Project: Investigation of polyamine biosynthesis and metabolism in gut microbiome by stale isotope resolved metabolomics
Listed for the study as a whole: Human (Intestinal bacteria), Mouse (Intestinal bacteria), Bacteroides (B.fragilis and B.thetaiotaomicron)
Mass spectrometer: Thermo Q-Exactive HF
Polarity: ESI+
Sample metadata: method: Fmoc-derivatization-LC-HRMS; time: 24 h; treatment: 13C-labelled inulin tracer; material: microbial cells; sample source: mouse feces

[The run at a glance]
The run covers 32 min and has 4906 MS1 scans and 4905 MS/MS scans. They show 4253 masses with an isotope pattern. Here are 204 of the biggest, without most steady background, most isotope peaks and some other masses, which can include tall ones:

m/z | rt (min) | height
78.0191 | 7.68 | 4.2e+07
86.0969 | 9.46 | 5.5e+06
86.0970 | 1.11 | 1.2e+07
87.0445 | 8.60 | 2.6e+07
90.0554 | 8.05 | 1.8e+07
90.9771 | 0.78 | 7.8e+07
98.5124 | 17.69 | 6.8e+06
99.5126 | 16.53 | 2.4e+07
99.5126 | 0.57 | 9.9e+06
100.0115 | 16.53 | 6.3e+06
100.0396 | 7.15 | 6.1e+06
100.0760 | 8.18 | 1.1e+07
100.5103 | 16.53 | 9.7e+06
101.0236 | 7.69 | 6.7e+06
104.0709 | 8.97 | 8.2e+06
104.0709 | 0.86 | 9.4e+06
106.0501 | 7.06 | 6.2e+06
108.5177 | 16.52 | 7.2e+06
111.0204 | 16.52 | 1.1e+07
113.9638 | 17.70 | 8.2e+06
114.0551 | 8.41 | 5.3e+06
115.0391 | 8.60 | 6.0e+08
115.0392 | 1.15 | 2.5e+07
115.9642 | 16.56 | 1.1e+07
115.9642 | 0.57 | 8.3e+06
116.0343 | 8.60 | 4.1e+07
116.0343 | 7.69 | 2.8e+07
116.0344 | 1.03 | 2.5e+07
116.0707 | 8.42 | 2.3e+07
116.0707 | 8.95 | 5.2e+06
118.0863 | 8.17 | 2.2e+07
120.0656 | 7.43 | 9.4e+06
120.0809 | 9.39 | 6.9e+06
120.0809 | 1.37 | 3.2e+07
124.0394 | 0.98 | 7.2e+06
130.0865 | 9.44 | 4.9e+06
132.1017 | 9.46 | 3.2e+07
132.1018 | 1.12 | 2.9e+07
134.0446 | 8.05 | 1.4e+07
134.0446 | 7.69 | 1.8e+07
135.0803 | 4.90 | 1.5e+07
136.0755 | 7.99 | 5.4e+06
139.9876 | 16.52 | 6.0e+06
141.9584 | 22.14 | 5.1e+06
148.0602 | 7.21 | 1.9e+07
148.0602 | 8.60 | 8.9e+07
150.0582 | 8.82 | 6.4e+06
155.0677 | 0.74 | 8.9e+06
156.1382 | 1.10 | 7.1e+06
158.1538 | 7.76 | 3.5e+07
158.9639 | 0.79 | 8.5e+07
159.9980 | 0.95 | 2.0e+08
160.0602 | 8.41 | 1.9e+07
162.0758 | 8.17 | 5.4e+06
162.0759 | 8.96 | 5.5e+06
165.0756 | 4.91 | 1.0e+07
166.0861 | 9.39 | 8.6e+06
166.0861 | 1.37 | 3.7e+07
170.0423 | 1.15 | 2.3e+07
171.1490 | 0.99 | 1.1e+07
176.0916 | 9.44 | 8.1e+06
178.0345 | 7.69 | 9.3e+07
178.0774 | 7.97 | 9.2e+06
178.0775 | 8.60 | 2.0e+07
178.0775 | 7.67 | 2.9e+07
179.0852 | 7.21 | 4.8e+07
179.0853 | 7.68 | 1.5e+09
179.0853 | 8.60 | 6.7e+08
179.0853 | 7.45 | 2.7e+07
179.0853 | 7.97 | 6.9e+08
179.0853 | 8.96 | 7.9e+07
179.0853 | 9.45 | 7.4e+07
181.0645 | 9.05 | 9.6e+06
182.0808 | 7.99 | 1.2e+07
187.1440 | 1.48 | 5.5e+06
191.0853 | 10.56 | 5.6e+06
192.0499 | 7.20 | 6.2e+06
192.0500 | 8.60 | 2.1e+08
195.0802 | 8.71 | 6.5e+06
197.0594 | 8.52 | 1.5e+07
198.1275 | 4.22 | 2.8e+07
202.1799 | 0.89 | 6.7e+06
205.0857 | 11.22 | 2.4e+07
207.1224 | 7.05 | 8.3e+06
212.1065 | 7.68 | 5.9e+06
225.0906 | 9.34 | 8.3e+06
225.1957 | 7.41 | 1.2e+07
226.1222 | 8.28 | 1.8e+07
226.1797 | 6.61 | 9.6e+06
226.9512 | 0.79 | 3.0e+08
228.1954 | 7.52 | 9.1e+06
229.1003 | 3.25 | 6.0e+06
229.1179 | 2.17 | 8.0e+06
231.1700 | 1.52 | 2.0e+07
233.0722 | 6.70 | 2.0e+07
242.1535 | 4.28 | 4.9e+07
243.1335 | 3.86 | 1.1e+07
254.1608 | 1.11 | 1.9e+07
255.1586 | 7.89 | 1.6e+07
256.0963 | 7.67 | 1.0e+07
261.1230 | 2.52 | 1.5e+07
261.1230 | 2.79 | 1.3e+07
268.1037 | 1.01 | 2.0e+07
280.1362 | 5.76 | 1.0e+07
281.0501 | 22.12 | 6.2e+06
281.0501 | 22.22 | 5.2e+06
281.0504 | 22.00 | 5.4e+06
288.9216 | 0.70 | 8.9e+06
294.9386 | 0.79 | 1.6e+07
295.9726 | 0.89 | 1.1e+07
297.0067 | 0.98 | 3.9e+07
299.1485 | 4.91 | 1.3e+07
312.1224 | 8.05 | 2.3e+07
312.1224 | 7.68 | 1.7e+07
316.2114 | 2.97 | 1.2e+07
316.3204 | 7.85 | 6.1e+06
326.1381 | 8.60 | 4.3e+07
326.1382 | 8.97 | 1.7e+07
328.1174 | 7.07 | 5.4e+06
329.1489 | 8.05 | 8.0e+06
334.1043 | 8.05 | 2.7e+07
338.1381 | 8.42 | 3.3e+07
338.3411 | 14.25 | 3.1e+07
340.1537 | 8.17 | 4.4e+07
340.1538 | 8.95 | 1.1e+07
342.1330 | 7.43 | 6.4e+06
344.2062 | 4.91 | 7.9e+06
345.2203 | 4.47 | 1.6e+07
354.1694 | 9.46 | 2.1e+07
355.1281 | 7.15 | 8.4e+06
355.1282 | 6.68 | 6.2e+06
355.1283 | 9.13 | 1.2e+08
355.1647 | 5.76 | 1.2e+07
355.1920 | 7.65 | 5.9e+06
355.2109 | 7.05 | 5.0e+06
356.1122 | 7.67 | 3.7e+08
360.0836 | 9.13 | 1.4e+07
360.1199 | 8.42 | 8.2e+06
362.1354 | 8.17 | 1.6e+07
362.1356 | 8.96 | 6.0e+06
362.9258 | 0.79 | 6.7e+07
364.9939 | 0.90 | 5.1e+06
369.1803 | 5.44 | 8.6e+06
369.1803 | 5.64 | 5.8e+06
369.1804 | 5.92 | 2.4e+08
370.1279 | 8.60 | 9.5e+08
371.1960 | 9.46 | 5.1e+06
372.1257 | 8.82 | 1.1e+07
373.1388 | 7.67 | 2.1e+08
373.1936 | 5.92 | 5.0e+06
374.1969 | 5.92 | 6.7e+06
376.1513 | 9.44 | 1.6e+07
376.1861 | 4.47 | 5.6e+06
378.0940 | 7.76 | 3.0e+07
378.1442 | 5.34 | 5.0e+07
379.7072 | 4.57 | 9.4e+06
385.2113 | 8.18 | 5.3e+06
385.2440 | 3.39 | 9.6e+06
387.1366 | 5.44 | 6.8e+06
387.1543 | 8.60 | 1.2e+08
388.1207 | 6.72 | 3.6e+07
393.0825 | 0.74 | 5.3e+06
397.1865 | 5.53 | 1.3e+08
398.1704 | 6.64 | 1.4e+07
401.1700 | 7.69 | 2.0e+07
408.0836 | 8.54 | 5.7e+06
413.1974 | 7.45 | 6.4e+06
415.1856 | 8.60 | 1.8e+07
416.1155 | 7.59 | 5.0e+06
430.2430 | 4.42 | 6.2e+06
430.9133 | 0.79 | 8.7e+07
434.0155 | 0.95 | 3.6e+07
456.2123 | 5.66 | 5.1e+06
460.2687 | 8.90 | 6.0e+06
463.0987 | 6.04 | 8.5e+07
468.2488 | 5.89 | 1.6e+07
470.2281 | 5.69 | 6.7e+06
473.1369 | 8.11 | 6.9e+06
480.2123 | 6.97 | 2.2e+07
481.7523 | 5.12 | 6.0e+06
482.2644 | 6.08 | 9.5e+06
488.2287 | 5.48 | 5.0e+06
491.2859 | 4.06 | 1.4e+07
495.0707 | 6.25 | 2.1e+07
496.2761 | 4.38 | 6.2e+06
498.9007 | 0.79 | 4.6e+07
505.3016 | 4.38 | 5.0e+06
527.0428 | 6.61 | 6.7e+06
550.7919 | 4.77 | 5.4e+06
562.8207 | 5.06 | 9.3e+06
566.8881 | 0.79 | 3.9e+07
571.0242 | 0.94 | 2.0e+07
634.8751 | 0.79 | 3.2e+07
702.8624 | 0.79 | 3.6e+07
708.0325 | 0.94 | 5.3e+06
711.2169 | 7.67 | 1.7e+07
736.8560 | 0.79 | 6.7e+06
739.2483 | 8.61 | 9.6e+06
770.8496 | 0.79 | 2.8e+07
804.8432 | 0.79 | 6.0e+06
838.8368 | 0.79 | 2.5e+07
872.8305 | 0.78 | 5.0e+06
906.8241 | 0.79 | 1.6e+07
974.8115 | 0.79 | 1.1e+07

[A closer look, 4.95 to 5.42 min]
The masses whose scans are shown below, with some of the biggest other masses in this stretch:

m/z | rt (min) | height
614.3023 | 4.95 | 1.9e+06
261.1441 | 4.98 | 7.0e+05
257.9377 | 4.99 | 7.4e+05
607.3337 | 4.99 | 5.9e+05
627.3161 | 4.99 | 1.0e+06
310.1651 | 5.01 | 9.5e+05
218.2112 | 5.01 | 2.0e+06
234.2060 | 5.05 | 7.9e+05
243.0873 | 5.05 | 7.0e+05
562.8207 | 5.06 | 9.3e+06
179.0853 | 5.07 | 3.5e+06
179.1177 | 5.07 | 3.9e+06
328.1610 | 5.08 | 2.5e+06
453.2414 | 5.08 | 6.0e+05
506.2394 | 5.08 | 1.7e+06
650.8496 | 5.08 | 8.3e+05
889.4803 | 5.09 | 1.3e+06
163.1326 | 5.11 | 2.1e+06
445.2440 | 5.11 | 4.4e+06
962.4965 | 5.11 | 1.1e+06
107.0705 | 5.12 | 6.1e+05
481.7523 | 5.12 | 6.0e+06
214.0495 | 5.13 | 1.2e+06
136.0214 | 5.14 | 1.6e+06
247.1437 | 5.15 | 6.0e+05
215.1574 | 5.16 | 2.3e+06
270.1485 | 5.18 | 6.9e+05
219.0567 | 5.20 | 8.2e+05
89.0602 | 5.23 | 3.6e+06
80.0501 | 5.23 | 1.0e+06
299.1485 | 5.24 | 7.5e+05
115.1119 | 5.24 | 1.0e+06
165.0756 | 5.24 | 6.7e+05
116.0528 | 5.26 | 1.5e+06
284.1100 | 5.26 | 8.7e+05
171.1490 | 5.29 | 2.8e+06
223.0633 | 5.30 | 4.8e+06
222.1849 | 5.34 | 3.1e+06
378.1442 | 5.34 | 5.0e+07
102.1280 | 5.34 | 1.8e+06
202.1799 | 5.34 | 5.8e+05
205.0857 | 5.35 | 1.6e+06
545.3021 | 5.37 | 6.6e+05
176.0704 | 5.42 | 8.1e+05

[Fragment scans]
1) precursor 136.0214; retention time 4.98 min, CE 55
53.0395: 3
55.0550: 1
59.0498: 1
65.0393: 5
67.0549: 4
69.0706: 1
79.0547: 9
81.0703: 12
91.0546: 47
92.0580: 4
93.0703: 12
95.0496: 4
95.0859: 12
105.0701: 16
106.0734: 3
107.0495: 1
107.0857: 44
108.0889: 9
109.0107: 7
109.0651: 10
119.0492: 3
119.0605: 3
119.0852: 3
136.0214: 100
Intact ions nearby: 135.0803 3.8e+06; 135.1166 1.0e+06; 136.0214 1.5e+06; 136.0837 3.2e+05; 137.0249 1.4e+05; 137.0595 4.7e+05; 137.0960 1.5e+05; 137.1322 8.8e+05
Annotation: Ion formula probably C7H6NS+. Some main peaks are unassigned, so the spectrum may be mixed.

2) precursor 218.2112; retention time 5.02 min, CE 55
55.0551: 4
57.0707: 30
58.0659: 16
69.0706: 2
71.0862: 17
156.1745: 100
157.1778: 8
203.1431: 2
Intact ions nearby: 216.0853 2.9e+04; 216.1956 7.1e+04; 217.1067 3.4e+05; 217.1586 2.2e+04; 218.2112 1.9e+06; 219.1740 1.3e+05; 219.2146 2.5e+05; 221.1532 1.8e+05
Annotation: Likely formula C12H27NO2 ([M+H]+, ion C12H28NO2+). Estimated probability 0.99.
Annotated peaks: 156.1745: C10H22N+ (C2H6O2 lost); 71.0862: C5H11+; 58.0659: C3H8N+; 57.0707: C4H9+

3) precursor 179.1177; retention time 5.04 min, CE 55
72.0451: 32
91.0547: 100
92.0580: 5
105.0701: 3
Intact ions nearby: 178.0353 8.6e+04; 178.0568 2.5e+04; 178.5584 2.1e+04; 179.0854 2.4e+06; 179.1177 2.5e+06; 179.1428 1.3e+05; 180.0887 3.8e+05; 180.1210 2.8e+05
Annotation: Ion formula C10H15N2O+; adduct and structure open. Estimated probability 1.00. Likely class: Benzene and substituted derivatives.
Annotated peaks: 91.0547: C7H7+ (C3H8N2O lost); 72.0451: C3H6NO+

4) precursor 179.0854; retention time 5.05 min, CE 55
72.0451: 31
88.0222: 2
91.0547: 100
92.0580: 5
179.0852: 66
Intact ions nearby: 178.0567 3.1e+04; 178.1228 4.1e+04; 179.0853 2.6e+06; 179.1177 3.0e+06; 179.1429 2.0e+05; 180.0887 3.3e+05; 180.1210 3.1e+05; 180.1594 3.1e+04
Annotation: Ion formula probably C14H11+. Estimated probability 0.71. The spectrum may be mixed.
Annotated peaks: 179.0852: precursor; 91.0547: C7H7+ (C7H4 lost)

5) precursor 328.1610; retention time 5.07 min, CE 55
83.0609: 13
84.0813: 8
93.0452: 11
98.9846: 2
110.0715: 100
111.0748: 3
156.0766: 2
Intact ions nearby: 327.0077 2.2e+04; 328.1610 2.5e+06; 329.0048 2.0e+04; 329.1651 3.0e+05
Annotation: Likely formula C13H21N5O5 ([M+H]+, ion C13H22N5O5+). Estimated probability 0.90.
Annotated peaks: 110.0715: C5H8N3+; 93.0452: C5H5N2+; 84.0813: C5H10N+; 83.0609: C4H7N2+

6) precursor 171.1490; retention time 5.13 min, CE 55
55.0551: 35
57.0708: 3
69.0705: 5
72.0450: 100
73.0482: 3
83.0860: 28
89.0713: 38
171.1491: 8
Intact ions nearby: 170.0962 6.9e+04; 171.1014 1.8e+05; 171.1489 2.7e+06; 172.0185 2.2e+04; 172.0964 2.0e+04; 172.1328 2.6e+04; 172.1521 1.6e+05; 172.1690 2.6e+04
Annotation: Likely formula C9H18N2O ([M+H]+, ion C9H19N2O+). Estimated probability 0.88.
Annotated peaks: 171.1491: precursor; 89.0713: C3H9N2O+ (C6H10 lost); 83.0860: C6H11+ (C3H8N2O lost); 72.0450: C3H6NO+ (C6H13N lost); 69.0705: C5H9+; 55.0551: C4H7+
Structure candidates for C9H18N2O [M+H]+, most likely first: 27% 3-Cyclohexyl-1,1-dimethylurea, CN(C)C(=O)NC1CCCCC1; 73% something else

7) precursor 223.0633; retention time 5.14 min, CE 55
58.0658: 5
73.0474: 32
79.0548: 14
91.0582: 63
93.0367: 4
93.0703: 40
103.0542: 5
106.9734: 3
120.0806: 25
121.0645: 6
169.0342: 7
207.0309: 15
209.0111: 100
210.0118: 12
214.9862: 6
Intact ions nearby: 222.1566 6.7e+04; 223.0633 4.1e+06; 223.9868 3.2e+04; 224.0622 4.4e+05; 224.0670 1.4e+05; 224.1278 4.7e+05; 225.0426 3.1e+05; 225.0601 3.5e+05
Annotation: Fragments with one fitting formula: 120.0806 C8H10N+, 103.0542 C8H7+, 93.0703 C7H9+, 79.0548 C6H7+. Possible markers: 120.0806 (phenylalanine immonium).

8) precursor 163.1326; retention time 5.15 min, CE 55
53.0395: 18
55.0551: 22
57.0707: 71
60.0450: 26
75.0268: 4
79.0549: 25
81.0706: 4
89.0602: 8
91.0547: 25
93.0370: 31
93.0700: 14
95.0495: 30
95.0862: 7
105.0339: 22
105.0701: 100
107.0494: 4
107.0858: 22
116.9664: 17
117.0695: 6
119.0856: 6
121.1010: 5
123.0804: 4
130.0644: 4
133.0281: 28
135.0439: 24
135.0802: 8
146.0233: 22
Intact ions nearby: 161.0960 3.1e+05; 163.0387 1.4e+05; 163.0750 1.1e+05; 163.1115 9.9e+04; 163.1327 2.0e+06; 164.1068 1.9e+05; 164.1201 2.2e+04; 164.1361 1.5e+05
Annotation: Likely formula C8H18O3 ([M+H]+, ion C8H19O3+). Some main peaks are unassigned, so the spectrum may be mixed.

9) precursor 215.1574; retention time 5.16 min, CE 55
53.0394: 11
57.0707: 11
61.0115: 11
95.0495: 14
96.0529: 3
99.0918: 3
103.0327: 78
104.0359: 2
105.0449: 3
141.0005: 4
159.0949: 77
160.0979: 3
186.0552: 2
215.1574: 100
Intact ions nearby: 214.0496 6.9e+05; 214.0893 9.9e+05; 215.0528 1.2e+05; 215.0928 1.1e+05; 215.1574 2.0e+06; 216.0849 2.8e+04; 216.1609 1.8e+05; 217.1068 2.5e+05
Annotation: Likely formula C11H22N2S ([M+H]+, ion C11H23N2S+). Estimated probability 0.94.
Annotated peaks: 215.1574: precursor; 159.0949: C7H15N2S+ (C4H8 lost); 103.0327: C3H7N2S+; 61.0115: C2H5S+; 57.0707: C4H9+; 53.0394: C4H5+
Structure candidates for C11H22N2S [M+H]+, most likely first: 5% CCCCN(CCCC)C1=NCCS1 (in silico); 5% 1,3-dibutylimidazolidine-2-thione, CCCCN1CCN(CCCC)C1=S; 90% something else

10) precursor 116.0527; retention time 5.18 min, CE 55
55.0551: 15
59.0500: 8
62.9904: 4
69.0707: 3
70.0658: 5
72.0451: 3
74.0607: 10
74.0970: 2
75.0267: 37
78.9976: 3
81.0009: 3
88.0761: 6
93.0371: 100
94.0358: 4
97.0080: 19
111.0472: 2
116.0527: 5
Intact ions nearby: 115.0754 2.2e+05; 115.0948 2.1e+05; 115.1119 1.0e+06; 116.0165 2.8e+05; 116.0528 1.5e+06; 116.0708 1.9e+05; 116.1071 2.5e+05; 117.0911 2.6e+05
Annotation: Ion formula probably C5H10NS+. Some main peaks are unassigned, so the spectrum may be mixed.

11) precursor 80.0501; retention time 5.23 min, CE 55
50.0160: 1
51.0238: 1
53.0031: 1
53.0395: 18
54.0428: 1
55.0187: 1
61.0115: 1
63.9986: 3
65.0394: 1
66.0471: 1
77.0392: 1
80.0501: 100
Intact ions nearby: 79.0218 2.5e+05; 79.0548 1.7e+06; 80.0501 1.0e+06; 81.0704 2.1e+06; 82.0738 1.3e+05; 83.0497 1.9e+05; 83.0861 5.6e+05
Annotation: Losses from the precursor: HCN to 53.0395.

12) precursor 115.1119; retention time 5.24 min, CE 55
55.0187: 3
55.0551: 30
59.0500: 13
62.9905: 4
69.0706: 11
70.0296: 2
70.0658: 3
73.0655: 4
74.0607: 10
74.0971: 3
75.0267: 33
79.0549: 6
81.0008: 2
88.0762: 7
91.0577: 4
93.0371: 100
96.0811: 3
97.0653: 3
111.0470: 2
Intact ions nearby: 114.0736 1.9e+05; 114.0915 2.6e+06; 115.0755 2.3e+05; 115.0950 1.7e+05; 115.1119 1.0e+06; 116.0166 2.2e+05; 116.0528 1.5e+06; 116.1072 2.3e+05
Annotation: Likely formula C7H14O ([M+H]+, ion C7H15O+). Some main peaks are unassigned, so the spectrum may be mixed.

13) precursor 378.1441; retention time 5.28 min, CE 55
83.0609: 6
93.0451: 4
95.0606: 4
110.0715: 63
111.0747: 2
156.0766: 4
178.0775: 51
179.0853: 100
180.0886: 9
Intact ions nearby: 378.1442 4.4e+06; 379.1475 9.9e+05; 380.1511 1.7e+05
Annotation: [M+H]+ of C21H19N3O4; best candidate, uncertain: O=C(NC(Cc1cnc[nH]1)C(=O)O)OCC1c2ccccc2-c2ccccc21. Estimated probability 0.58.
Annotated peaks: 179.0853: C14H11+; 178.0775: C14H10+•; 110.0715: C5H8N3+; 93.0451: C5H5N2+; 83.0609: C4H7N2+
Structure candidates for C21H19N3O4 [M+H]+, most likely first: 58% O=C(NC(Cc1cnc[nH]1)C(=O)O)OCC1c2ccccc2-c2ccccc21; 4% NC(Cc1cnc[nH]1)(C(=O)O)C(=O)OCC1c2ccccc2-c2ccccc21; 4% O=C(NC(Cc1ccn[nH]1)C(=O)O)OCC1c2ccccc2-c2ccccc21; 3% O=C(NC(Cn1cccn1)C(=O)O)OCC1c2ccccc2-c2ccccc21; 31% something else

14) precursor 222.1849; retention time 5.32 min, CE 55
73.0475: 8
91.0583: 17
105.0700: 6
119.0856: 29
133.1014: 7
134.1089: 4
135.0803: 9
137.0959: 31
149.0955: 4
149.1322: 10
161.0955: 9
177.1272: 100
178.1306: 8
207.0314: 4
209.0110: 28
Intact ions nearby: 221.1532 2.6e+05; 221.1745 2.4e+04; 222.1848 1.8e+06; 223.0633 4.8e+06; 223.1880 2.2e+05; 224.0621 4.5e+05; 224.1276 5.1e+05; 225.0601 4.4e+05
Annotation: Ion formula C14H24NO+; adduct and structure open. Estimated probability 0.99.
Annotated peaks: 177.1272: C12H17O+ (C2H7N lost); 149.1322: C11H17+ (C3H7NO lost); 149.0955: C10H13O+ (C4H11N lost); 137.0959: C9H13O+ (C5H11N lost); 135.0803: C9H11O+ (C5H13N lost); 133.1014: C10H13+ (C4H11NO lost); 119.0856: C9H11+; 105.0700: C8H9+

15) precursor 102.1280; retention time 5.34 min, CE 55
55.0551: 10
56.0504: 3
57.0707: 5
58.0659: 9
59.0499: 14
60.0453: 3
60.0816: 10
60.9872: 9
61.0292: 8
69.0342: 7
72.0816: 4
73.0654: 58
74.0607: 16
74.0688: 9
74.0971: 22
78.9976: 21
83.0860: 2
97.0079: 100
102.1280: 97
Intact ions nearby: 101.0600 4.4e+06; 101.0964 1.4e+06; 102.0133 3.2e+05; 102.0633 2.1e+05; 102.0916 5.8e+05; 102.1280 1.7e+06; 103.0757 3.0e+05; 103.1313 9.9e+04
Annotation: Ion formula probably C6H16N+. This spectrum alone may not be enough to confirm it. Some main peaks are unassigned, so the spectrum may be mixed.

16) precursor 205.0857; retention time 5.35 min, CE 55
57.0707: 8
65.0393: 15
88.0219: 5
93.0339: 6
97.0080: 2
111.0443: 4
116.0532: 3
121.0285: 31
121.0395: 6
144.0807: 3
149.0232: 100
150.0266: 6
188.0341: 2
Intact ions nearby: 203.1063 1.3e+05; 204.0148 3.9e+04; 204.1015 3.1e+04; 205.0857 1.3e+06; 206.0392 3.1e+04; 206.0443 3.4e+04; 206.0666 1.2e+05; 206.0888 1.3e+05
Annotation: [M+H-H2O]+ of C12H14O4; probably Monobutyl phthalate, CCCCOC(=O)c1ccccc1C(=O)O or a near isomer. Estimated probability 0.87. Likely class: Benzene and substituted derivatives.
Annotated peaks: 149.0232: C8H5O3+ (C4H8 lost); 121.0285: C7H5O2+ (C5H8O lost); 93.0339: C6H5O+; 65.0393: C5H5+; 57.0707: C4H9+
Structure candidates for C12H14O4 [M+H-H2O]+, most likely first: 35% Monobutyl phthalate, CCCCOC(=O)c1ccccc1C(=O)O; 65% something else

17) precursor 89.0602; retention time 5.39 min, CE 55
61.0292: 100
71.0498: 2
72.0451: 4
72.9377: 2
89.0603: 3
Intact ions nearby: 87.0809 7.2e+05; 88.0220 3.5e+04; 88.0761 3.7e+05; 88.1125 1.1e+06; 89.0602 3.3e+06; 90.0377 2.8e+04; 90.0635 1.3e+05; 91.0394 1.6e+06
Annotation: Likely formula C4H8O2 ([M+H]+, ion C4H9O2+). Estimated probability 0.76.
Annotated peaks: 89.0603: precursor; 61.0292: C2H5O2+ (C2H4 lost)
Structure candidates for C4H8O2 [M+H]+, most likely first: 41% Ethyl acetate, CCOC(C)=O; 5% 2-methoxy-3-methyloxirane, COC1OC1C; 4% 2-methyloxetan-2-ol, CC1(O)CCO1; 50% something else

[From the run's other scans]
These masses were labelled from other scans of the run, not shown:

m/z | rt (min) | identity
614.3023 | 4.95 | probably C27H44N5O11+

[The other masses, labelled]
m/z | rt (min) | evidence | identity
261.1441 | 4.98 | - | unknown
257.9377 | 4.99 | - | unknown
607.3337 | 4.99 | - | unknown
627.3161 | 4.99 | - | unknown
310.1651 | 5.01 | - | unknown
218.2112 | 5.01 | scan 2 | probably C12H27NO2 [M+H]+
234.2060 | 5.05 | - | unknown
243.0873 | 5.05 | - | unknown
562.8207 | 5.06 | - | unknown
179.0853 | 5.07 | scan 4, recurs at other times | tentatively C14H11+ (the spectrum may be mixed) (perhaps background, or a peak's tail)
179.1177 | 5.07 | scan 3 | C10H15N2O+
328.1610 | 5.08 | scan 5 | probably C13H21N5O5 [M+H]+
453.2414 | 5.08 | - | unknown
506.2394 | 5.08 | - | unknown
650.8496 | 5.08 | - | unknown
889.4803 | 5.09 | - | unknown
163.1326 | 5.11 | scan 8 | probably C8H18O3 [M+H]+ (the spectrum may be mixed)
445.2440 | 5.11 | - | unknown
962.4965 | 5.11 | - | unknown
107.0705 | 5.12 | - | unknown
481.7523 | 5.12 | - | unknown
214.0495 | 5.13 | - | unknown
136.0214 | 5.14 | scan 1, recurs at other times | tentatively C7H6NS+ (the spectrum may be mixed) (perhaps background, or a peak's tail)
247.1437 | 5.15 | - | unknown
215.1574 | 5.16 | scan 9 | probably C11H22N2S [M+H]+
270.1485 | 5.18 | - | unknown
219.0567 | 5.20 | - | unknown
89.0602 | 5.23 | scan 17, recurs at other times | probably C4H8O2 [M+H]+ (perhaps background, or a peak's tail)
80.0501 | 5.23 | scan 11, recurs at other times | unknown (perhaps background, or a peak's tail)
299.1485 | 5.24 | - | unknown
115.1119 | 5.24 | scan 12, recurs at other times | probably C7H14O [M+H]+ (the spectrum may be mixed) (perhaps background, or a peak's tail)
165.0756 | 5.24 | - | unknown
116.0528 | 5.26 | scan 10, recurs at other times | tentatively C5H10NS+ (the spectrum may be mixed) (perhaps background, or a peak's tail)
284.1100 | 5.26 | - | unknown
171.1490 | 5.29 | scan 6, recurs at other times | probably C9H18N2O [M+H]+ (perhaps background, or a peak's tail)
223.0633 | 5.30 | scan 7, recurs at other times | unknown (perhaps background, or a peak's tail)
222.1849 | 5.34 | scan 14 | C14H24NO+
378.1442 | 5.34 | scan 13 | tentatively O=C(NC(Cc1cnc[nH]1)C(=O)O)OCC1c2ccccc2-c2ccccc21, C21H19N3O4 [M+H]+
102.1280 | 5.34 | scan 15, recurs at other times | tentatively C6H16N+ (the spectrum may be mixed) (perhaps background, or a peak's tail)
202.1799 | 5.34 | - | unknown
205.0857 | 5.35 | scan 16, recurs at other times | likely Monobutyl phthalate or an isomer, C12H14O4 [M+H-H2O]+, usually a lab contaminant (perhaps background, or a peak's tail)
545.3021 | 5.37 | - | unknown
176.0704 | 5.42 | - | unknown